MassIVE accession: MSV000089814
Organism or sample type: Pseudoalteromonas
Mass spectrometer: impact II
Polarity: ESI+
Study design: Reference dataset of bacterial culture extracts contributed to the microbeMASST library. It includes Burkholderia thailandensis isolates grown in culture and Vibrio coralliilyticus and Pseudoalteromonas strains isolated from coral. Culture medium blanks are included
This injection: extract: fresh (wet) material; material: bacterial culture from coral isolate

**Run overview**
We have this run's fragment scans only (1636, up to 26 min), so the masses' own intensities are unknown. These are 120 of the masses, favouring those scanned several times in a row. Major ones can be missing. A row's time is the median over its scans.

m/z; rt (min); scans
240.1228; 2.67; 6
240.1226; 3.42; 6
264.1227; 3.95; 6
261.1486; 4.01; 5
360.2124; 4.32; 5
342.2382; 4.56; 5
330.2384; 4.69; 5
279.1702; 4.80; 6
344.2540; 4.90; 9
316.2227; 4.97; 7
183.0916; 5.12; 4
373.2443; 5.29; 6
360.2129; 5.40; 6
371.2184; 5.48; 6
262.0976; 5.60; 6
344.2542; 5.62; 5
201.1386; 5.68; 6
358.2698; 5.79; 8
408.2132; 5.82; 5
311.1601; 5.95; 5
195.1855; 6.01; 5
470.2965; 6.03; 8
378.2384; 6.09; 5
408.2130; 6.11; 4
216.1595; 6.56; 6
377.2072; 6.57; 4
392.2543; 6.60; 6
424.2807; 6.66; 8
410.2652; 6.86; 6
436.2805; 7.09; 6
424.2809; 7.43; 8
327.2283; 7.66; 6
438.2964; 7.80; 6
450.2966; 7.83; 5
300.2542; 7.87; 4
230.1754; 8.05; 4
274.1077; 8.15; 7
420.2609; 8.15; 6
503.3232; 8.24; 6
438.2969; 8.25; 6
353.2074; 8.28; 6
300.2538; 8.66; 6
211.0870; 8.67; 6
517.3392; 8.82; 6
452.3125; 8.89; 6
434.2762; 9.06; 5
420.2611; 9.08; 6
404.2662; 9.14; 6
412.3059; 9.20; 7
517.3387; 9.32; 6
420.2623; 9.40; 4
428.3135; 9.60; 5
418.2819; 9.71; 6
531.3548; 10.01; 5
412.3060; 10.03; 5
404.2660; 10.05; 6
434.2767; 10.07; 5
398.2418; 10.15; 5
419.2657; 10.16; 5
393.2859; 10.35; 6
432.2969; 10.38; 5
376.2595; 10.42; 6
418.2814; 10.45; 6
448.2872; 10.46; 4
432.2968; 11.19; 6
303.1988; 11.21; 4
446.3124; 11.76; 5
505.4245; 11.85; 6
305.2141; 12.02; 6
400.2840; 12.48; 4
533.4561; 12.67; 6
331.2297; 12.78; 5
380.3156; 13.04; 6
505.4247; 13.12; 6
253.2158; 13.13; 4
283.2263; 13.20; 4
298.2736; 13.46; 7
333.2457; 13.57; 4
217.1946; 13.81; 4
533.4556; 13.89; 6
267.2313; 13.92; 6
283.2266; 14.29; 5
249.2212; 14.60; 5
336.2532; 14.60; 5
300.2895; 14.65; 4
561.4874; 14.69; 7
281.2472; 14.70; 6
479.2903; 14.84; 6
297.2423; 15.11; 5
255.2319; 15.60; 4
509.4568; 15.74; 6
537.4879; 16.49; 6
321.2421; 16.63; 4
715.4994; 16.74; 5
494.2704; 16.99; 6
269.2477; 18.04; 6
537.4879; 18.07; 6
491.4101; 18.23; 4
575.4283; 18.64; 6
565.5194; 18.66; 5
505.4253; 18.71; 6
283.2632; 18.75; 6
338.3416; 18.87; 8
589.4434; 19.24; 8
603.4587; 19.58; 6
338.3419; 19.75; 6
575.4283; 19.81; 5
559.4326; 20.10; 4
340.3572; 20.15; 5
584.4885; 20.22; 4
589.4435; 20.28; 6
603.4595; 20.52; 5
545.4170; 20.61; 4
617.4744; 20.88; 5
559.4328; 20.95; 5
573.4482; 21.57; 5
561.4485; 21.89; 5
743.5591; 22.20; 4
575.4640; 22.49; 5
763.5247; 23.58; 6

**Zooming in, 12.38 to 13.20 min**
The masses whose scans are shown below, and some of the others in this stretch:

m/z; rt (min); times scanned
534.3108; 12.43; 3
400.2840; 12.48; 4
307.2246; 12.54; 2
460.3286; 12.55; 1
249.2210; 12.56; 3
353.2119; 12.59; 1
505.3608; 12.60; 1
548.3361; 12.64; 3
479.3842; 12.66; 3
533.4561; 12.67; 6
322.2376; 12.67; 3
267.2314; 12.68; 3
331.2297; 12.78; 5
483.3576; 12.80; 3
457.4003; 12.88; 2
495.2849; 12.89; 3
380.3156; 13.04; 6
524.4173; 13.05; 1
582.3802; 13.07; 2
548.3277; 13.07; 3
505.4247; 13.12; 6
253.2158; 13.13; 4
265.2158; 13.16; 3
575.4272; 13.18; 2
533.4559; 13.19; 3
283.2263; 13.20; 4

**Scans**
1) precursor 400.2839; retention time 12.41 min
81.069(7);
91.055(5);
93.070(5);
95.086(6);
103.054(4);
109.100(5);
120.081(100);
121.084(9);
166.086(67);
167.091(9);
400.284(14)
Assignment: Ion C25H38NO3+, likely [M+H]+ of C25H37NO3; structure open. (p = 0.95).
Peak assignments: 81.069 C6H9+; 91.055 C7H7+; 93.070 C7H9+; 95.086 C7H11+; 103.054 C8H7+; 109.100 C8H13+; 120.081 C8H10N+; 166.086 C9H12NO2+; 400.284 C25H38NO3+ precursor

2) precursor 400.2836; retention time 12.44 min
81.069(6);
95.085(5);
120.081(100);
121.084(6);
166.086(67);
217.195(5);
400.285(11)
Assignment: Ion C25H38NO3+, likely [M+H]+ of C25H37NO3; structure open. (p = 0.95). Likely class: Carboxylic acids and derivatives.
Peak assignments: 81.069 C6H9+; 95.085 C7H11+; 120.081 C8H10N+; 166.086 C9H12NO2+; 217.195 C16H25+; 400.285 C25H38NO3+ precursor

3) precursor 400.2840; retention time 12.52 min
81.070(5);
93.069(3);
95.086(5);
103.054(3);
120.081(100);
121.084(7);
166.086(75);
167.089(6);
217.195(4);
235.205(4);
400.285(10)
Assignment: Ion C25H38NO3+, likely [M+H]+ of C25H37NO3; structure open. (p = 0.94). Likely class: Carboxylic acids and derivatives.
Peak assignments: 81.070 C6H9+; 95.086 C7H11+; 120.081 C8H10N+; 166.086 C9H12NO2+; 400.285 C25H38NO3+ precursor

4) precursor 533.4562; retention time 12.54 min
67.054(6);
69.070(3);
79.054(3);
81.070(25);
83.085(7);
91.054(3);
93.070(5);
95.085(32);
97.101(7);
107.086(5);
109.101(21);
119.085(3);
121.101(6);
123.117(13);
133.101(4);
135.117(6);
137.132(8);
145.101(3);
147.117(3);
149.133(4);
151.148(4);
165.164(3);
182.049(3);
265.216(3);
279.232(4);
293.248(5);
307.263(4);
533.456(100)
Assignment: Ion formula probably C34H61O4+. (p = 0.58).
Peak assignments: 67.054 C5H7+; 69.070 C5H9+; 79.054 C6H7+; 81.070 C6H9+; 83.085 C6H11+; 91.054 C7H7+; 93.070 C7H9+; 95.085 C7H11+; 97.101 C7H13+; 107.086 C8H11+; 109.101 C8H13+; 119.085 C9H11+; 121.101 C9H13+; 123.117 C9H15+; 133.101 C10H13+; 135.117 C10H15+; 137.132 C10H17+; 145.101 C11H13+; 147.117 C11H15+; 149.133 C11H17+; 151.148 C11H19+; 165.164 C12H21+; 265.216 C17H29O2+; 279.232 C18H31O2+; 293.248 C19H33O2+; 307.263 C20H35O2+; 533.456 C34H61O4+ precursor

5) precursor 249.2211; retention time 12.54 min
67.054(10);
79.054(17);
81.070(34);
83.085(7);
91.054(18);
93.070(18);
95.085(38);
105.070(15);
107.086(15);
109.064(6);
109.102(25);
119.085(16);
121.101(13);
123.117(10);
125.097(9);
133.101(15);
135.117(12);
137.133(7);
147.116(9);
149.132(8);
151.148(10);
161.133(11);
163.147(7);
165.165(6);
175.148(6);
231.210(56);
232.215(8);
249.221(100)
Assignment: Ion formula C17H29O+; adduct and structure open. (p = 1.00).
Peak assignments: 67.054 C5H7+; 79.054 C6H7+; 81.070 C6H9+; 83.085 C6H11+; 91.054 C7H7+; 93.070 C7H9+; 95.085 C7H11+; 105.070 C8H9+; 107.086 C8H11+; 109.064 C7H9O+; 109.102 C8H13+; 119.085 C9H11+; 121.101 C9H13+; 123.117 C9H15+; 125.097 C8H13O+; 133.101 C10H13+; 135.117 C10H15+; 137.133 C10H17+; 147.116 C11H15+; 149.132 C11H17+; 151.148 C11H19+ (loss of C6H10O); 161.133 C12H17+ (loss of C5H12O); 163.147 C12H19+ (loss of C5H10O); 165.165 C12H21+ (loss of C5H8O); 175.148 C13H19+ (loss of C4H10O); 231.210 C17H27+ (loss of H2O); 249.221 C17H29O+ precursor

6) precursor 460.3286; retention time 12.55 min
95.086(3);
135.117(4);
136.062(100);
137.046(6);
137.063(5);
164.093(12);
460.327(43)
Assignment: Low-mass fragments fit 137.046 C5H5N4O+, 136.062 C5H6N5+.

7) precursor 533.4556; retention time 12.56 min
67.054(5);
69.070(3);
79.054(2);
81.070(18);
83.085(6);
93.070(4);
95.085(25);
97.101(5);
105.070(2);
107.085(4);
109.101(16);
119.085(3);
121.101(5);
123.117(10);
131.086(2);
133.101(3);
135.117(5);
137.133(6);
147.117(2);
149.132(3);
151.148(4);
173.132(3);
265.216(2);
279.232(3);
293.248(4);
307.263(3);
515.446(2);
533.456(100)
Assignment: Ion formula probably C34H61O4+. (p = 0.58).
Peak assignments: 67.054 C5H7+; 69.070 C5H9+; 79.054 C6H7+; 81.070 C6H9+; 83.085 C6H11+; 93.070 C7H9+; 95.085 C7H11+; 97.101 C7H13+; 105.070 C8H9+; 107.085 C8H11+; 109.101 C8H13+; 119.085 C9H11+; 121.101 C9H13+; 123.117 C9H15+; 131.086 C10H11+; 133.101 C10H13+; 135.117 C10H15+; 137.133 C10H17+; 147.117 C11H15+; 149.132 C11H17+; 151.148 C11H19+; 173.132 C13H17+; 265.216 C17H29O2+; 279.232 C18H31O2+; 293.248 C19H33O2+; 307.263 C20H35O2+; 515.446 C34H59O3+ (loss of H2O); 533.456 C34H61O4+ precursor

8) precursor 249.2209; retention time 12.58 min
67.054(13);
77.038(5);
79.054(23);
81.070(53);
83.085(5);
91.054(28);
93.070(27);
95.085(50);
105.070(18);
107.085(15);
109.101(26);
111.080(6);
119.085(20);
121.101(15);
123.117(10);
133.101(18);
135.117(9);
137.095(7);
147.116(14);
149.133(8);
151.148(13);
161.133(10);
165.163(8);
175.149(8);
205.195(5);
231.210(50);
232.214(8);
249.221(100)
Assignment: Ion formula C17H29O+; adduct and structure open. (p = 1.00).
Peak assignments: 67.054 C5H7+; 77.038 C6H5+; 79.054 C6H7+; 81.070 C6H9+; 83.085 C6H11+; 91.054 C7H7+; 93.070 C7H9+; 95.085 C7H11+; 105.070 C8H9+; 107.085 C8H11+; 109.101 C8H13+; 111.080 C7H11O+; 119.085 C9H11+; 121.101 C9H13+; 123.117 C9H15+; 133.101 C10H13+; 135.117 C10H15+; 137.095 C9H13O+; 147.116 C11H15+; 149.133 C11H17+; 151.148 C11H19+ (loss of C6H10O); 161.133 C12H17+ (loss of C5H12O); 165.163 C12H21+ (loss of C5H8O); 175.149 C13H19+ (loss of C4H10O); 205.195 C15H25+ (loss of C2H4O); 231.210 C17H27+ (loss of H2O); 249.221 C17H29O+ precursor

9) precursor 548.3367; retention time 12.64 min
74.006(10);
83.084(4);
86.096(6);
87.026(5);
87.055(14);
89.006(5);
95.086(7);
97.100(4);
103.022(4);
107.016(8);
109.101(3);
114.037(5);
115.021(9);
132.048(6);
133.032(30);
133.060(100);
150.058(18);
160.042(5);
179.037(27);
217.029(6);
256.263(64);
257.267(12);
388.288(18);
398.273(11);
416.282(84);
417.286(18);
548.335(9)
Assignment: Ion formula probably C26H50N3O7S+. (p = 0.77).
Peak assignments: 74.006 C2H4NS+; 86.096 C5H12N+; 87.026 C4H7S+; 87.055 C3H7N2O+; 89.006 C3H5OS+; 95.086 C7H11+; 107.016 C3H7O2S+; 114.037 C5H8NS+; 115.021 C5H7OS+; 132.048 C5H10NOS+; 133.032 C5H9O2S+; 133.060 C4H9N2O3+; 150.058 C5H12NO2S+; 160.042 C6H10NO2S+; 179.037 C6H11O4S+; 256.263 C16H34NO+; 388.288 C21H42NO3S+; 398.273 C22H40NO3S+; 416.282 C22H42NO4S+; 548.335 C26H50N3O7S+ precursor

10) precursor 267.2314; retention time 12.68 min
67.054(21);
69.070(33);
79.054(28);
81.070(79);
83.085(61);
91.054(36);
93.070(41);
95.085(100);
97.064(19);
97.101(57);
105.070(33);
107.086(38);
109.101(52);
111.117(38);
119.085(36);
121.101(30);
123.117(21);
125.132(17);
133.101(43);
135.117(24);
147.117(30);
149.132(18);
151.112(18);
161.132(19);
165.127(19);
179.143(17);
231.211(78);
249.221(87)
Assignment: Ion formula C17H31O2+; adduct and structure open. (p = 0.99).
Peak assignments: 67.054 C5H7+; 69.070 C5H9+; 79.054 C6H7+; 81.070 C6H9+; 83.085 C6H11+; 91.054 C7H7+; 93.070 C7H9+; 95.085 C7H11+; 97.064 C6H9O+; 97.101 C7H13+; 105.070 C8H9+; 107.086 C8H11+; 109.101 C8H13+; 111.117 C8H15+; 119.085 C9H11+; 121.101 C9H13+; 123.117 C9H15+; 125.132 C9H17+; 133.101 C10H13+; 135.117 C10H15+; 149.132 C11H17+; 151.112 C10H15O+; 165.127 C11H17O+; 179.143 C12H19O+ (loss of C5H12O); 231.211 C17H27+ (loss of 2 H2O); 249.221 C17H29O+ (loss of H2O)

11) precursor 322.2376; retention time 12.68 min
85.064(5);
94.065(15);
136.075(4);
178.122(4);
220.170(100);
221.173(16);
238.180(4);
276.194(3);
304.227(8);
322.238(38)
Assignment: Ion formula C19H32NO3+; adduct and structure open. (p = 0.98).
Peak assignments: 85.064 C5H9O+; 94.065 C6H8N+; 178.122 C11H16NO+; 220.170 C14H22NO+; 304.227 C19H30NO2+ (loss of H2O); 322.238 C19H32NO3+ precursor

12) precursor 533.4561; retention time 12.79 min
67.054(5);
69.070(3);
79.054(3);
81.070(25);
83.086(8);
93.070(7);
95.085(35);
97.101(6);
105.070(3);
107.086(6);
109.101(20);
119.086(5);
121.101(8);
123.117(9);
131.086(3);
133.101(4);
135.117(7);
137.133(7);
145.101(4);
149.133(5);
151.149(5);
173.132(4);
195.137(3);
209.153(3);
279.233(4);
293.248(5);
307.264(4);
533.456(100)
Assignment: Ion formula probably C34H61O4+. (p = 0.58).
Peak assignments: 67.054 C5H7+; 69.070 C5H9+; 79.054 C6H7+; 81.070 C6H9+; 83.086 C6H11+; 93.070 C7H9+; 95.085 C7H11+; 97.101 C7H13+; 105.070 C8H9+; 107.086 C8H11+; 109.101 C8H13+; 119.086 C9H11+; 121.101 C9H13+; 123.117 C9H15+; 131.086 C10H11+; 133.101 C10H13+; 135.117 C10H15+; 137.133 C10H17+; 145.101 C11H13+; 149.133 C11H17+; 151.149 C11H19+; 173.132 C13H17+; 195.137 C12H19O2+; 209.153 C13H21O2+; 279.233 C18H31O2+; 293.248 C19H33O2+; 533.456 C34H61O4+ precursor

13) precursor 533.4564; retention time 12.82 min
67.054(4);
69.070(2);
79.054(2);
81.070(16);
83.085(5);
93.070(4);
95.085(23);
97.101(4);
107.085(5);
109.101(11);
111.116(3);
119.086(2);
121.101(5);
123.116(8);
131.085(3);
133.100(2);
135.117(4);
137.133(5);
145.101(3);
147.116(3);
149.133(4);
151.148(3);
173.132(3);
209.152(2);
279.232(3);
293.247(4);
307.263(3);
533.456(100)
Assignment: Ion formula probably C34H61O4+. (p = 0.58).
Peak assignments: 67.054 C5H7+; 69.070 C5H9+; 79.054 C6H7+; 81.070 C6H9+; 83.085 C6H11+; 93.070 C7H9+; 95.085 C7H11+; 97.101 C7H13+; 107.085 C8H11+; 109.101 C8H13+; 111.116 C8H15+; 119.086 C9H11+; 121.101 C9H13+; 123.116 C9H15+; 131.085 C10H11+; 133.100 C10H13+; 135.117 C10H15+; 137.133 C10H17+; 145.101 C11H13+; 147.116 C11H15+; 149.133 C11H17+; 151.148 C11H19+; 173.132 C13H17+; 279.232 C18H31O2+; 293.247 C19H33O2+; 307.263 C20H35O2+; 533.456 C34H61O4+ precursor

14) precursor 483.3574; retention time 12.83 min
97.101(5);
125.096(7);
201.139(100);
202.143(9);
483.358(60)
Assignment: Candidate ion formulas, none certain: C30H47N2O3+ 0.86. The first would be C30H46N2O3 as [M+H]+. If C30H47N2O3+: peaks explained: 201.139 C13H17N2+, 125.096 C8H13O+, 97.101 C7H13+.

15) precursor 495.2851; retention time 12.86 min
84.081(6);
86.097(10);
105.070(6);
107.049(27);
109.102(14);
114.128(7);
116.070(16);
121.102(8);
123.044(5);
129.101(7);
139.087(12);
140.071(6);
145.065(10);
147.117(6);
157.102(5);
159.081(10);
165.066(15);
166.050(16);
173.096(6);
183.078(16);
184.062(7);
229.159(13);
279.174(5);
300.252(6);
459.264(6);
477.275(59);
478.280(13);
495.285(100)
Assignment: Ion C29H39N2O5+, likely [M+H]+ of C29H38N2O5; structure open. (p = 0.92).
Chance of each structure for C29H38N2O5 [M+H]+: 0.13 Ikarugamycin epoxide, CCC1C(C)CC2C3CC4C=CC(O)=C5C(=O)NC(CCCNC(=O)C=CCC4C3C3OC3C12)C5=O; 0.13 Xanthobaccin C, CCC1CC2CC3C4CC=CC(=O)NCCCC5NC(=O)C(=C5O)C(=O)C=CC4CC(=O)C3C2C1C; 0.74 not listed
Peak assignments: 84.081 C5H10N+; 86.097 C5H12N+; 105.070 C8H9+; 107.049 C7H7O+; 109.102 C8H13+; 114.128 C7H16N+; 116.070 C5H10NO2+; 121.102 C9H13+; 123.044 C7H7O2+; 129.101 C6H13N2O+; 139.087 C7H11N2O+; 140.071 C7H10NO2+; 145.065 C10H9O+; 147.117 C11H15+; 157.102 C12H13+; 159.081 C11H11O+; 165.066 C8H9N2O2+; 166.050 C8H8NO3+; 173.096 C12H13O+; 229.159 C16H21O+; 279.174 C20H23O+; 459.264 C29H35N2O3+ (loss of 2 H2O); 477.275 C29H37N2O4+ (loss of H2O); 495.285 C29H39N2O5+ precursor

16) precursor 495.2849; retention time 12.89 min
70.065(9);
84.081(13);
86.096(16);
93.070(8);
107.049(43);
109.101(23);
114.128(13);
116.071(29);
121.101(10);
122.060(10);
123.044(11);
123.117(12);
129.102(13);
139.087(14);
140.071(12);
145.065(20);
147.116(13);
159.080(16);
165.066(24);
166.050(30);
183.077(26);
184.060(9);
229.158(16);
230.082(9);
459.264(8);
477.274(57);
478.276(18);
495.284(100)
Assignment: Ion C29H39N2O5+, likely [M+H]+ of C29H38N2O5; structure open. (p = 0.89).
Chance of each structure for C29H38N2O5 [M+H]+: 0.21 Ikarugamycin epoxide, CCC1C(C)CC2C3CC4C=CC(O)=C5C(=O)NC(CCCNC(=O)C=CCC4C3C3OC3C12)C5=O; 0.05 Xanthobaccin C, CCC1CC2CC3C4CC=CC(=O)NCCCC5NC(=O)C(=C5O)C(=O)C=CC4CC(=O)C3C2C1C; 0.74 not listed
Peak assignments: 70.065 C4H8N+; 84.081 C5H10N+; 86.096 C5H12N+; 93.070 C7H9+; 107.049 C7H7O+; 109.101 C8H13+; 114.128 C7H16N+; 116.071 C5H10NO2+; 121.101 C9H13+; 122.060 C7H8NO+; 123.044 C7H7O2+; 123.117 C9H15+; 129.102 C6H13N2O+; 139.087 C7H11N2O+; 140.071 C7H10NO2+; 145.065 C10H9O+; 159.080 C11H11O+; 165.066 C8H9N2O2+; 166.050 C8H8NO3+; 183.077 C8H11N2O3+; 184.060 C8H10NO4+; 229.158 C16H21O+; 459.264 C29H35N2O3+ (loss of 2 H2O); 477.274 C29H37N2O4+ (loss of H2O); 495.284 C29H39N2O5+ precursor

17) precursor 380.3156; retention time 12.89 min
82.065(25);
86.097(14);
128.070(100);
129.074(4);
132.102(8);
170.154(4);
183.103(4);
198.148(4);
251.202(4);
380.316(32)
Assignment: Ion C23H42NO3+, likely [M+H]+ of C23H41NO3; structure open. (p = 0.91).
Peak assignments: 82.065 C5H8N+; 86.097 C5H12N+; 128.070 C6H10NO2+; 132.102 C6H14NO2+; 380.316 C23H42NO3+ precursor

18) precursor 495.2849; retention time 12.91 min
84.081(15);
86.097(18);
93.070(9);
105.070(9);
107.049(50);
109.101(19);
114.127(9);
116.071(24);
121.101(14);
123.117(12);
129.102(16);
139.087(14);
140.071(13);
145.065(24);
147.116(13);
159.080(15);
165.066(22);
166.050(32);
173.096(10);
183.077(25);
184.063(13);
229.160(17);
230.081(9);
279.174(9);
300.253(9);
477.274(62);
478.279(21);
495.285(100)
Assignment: Ion C29H39N2O5+, likely [M+H]+ of C29H38N2O5; structure open. (p = 0.91).
Chance of each structure for C29H38N2O5 [M+H]+: 0.22 Ikarugamycin epoxide, CCC1C(C)CC2C3CC4C=CC(O)=C5C(=O)NC(CCCNC(=O)C=CCC4C3C3OC3C12)C5=O; 0.05 Xanthobaccin C, CCC1CC2CC3C4CC=CC(=O)NCCCC5NC(=O)C(=C5O)C(=O)C=CC4CC(=O)C3C2C1C; 0.73 not listed
Peak assignments: 84.081 C5H10N+; 86.097 C5H12N+; 93.070 C7H9+; 105.070 C8H9+; 107.049 C7H7O+; 109.101 C8H13+; 114.127 C7H16N+; 116.071 C5H10NO2+; 121.101 C9H13+; 123.117 C9H15+; 129.102 C6H13N2O+; 139.087 C7H11N2O+; 140.071 C7H10NO2+; 145.065 C10H9O+; 147.116 C11H15+; 159.080 C11H11O+; 165.066 C8H9N2O2+; 166.050 C8H8NO3+; 173.096 C12H13O+; 183.077 C8H11N2O3+; 184.063 C11H8N2O+•; 230.081 C13H12NO3+; 279.174 C20H23O+; 477.274 C29H37N2O4+ (loss of H2O); 495.285 C29H39N2O5+ precursor

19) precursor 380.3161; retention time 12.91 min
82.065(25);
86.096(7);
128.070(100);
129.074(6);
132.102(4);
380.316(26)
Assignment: Ion C23H42NO3+, likely [M+H]+ of C23H41NO3; structure open. (p = 0.91).
Peak assignments: 82.065 C5H8N+; 86.096 C5H12N+; 128.070 C6H10NO2+; 380.316 C23H42NO3+ precursor

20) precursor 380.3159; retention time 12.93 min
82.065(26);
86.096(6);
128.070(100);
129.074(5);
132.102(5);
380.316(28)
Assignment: Ion C23H42NO3+, likely [M+H]+ of C23H41NO3; structure open. (p = 0.91).
Peak assignments: 82.065 C5H8N+; 86.096 C5H12N+; 128.070 C6H10NO2+; 132.102 C6H14NO2+; 380.316 C23H42NO3+ precursor

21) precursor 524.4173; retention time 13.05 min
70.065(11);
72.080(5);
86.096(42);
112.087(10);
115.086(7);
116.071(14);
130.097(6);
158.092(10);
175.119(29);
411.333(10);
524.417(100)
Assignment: Ion C28H54N5O4+, likely [M+H]+ of C28H53N5O4; structure open. (p = 0.82).
Chance of each structure for C28H53N5O4 [M+H]+: 0.06 CCCCCCC=CCCCCCCCC(=O)NC(CCCNC(=N)N)C(=O)NC(C(=O)O)C(C)CC (in silico); 0.05 CCCCCCC=CCCCCCCCC(=O)NC(CCCNC(=N)N)C(=O)NC(CC(C)C)C(=O)O (in silico); 0.89 not listed
Peak assignments: 70.065 C4H8N+; 72.080 C4H10N+; 86.096 C5H12N+; 112.087 C5H10N3+; 115.086 C5H11N2O+; 116.071 C5H10NO2+; 130.097 C5H12N3O+; 158.092 C6H12N3O2+; 175.119 C6H15N4O2+; 411.333 C22H43N4O3+; 524.417 C28H54N5O4+ precursor

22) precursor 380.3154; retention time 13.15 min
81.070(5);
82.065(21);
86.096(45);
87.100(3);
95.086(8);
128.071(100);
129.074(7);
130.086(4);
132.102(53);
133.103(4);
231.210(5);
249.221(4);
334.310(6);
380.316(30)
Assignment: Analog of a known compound (CCCCCCCCCCCCCCCCC(=O)NC(CC(C)C)C(=O)O); mass difference -4.0313, -H4. That gives C23H41NO3 ([M+H]+). The link is tentative.
Peak assignments: 81.070 C6H9+; 82.065 C5H8N+; 86.096 C5H12N+; 95.086 C7H11+; 128.071 C6H10NO2+; 132.102 C6H14NO2+; 249.221 C17H29O+; 380.316 C23H42NO3+ precursor

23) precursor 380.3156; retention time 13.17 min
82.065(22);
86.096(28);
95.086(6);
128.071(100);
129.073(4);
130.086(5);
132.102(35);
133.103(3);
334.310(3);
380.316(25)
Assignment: Ion C23H42NO3+, likely [M+H]+ of C23H41NO3; structure open. (p = 0.89).
Peak assignments: 82.065 C5H8N+; 86.096 C5H12N+; 95.086 C7H11+; 128.071 C6H10NO2+; 130.086 C6H12NO2+; 132.102 C6H14NO2+; 380.316 C23H42NO3+ precursor

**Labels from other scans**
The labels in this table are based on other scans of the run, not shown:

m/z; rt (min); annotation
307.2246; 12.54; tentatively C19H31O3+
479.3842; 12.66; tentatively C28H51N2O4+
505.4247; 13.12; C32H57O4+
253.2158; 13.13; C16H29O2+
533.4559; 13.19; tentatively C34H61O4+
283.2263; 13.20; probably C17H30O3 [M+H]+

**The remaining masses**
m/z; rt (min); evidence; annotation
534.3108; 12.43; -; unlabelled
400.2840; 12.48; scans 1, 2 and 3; probably C25H37NO3 [M+H]+
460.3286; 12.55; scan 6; unlabelled
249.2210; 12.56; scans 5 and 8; C17H29O+
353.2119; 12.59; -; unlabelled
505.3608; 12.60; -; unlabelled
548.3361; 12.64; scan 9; tentatively C26H50N3O7S+
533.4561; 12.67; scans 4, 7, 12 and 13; tentatively C34H61O4+
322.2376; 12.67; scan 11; C19H32NO3+
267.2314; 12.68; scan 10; C17H31O2+
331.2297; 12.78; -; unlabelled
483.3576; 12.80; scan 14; unlabelled
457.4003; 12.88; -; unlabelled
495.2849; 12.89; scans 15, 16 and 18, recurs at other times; probably C29H38N2O5 [M+H]+ (perhaps background, or a peak's tail)
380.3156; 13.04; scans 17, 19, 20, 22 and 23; probably C23H41NO3 [M+H]+
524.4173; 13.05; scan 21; probably C28H53N5O4 [M+H]+
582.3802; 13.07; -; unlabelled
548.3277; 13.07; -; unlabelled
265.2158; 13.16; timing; probably [M+H-H2O]+ of the molecule that gives 283.2263 (C17H30O3)
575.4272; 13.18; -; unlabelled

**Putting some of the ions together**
- At 13.20 min, 2 masses probably come from one molecule, C17H30O3: 283.2263 [M+H]+ and 265.2158 [M+H-H2O]+.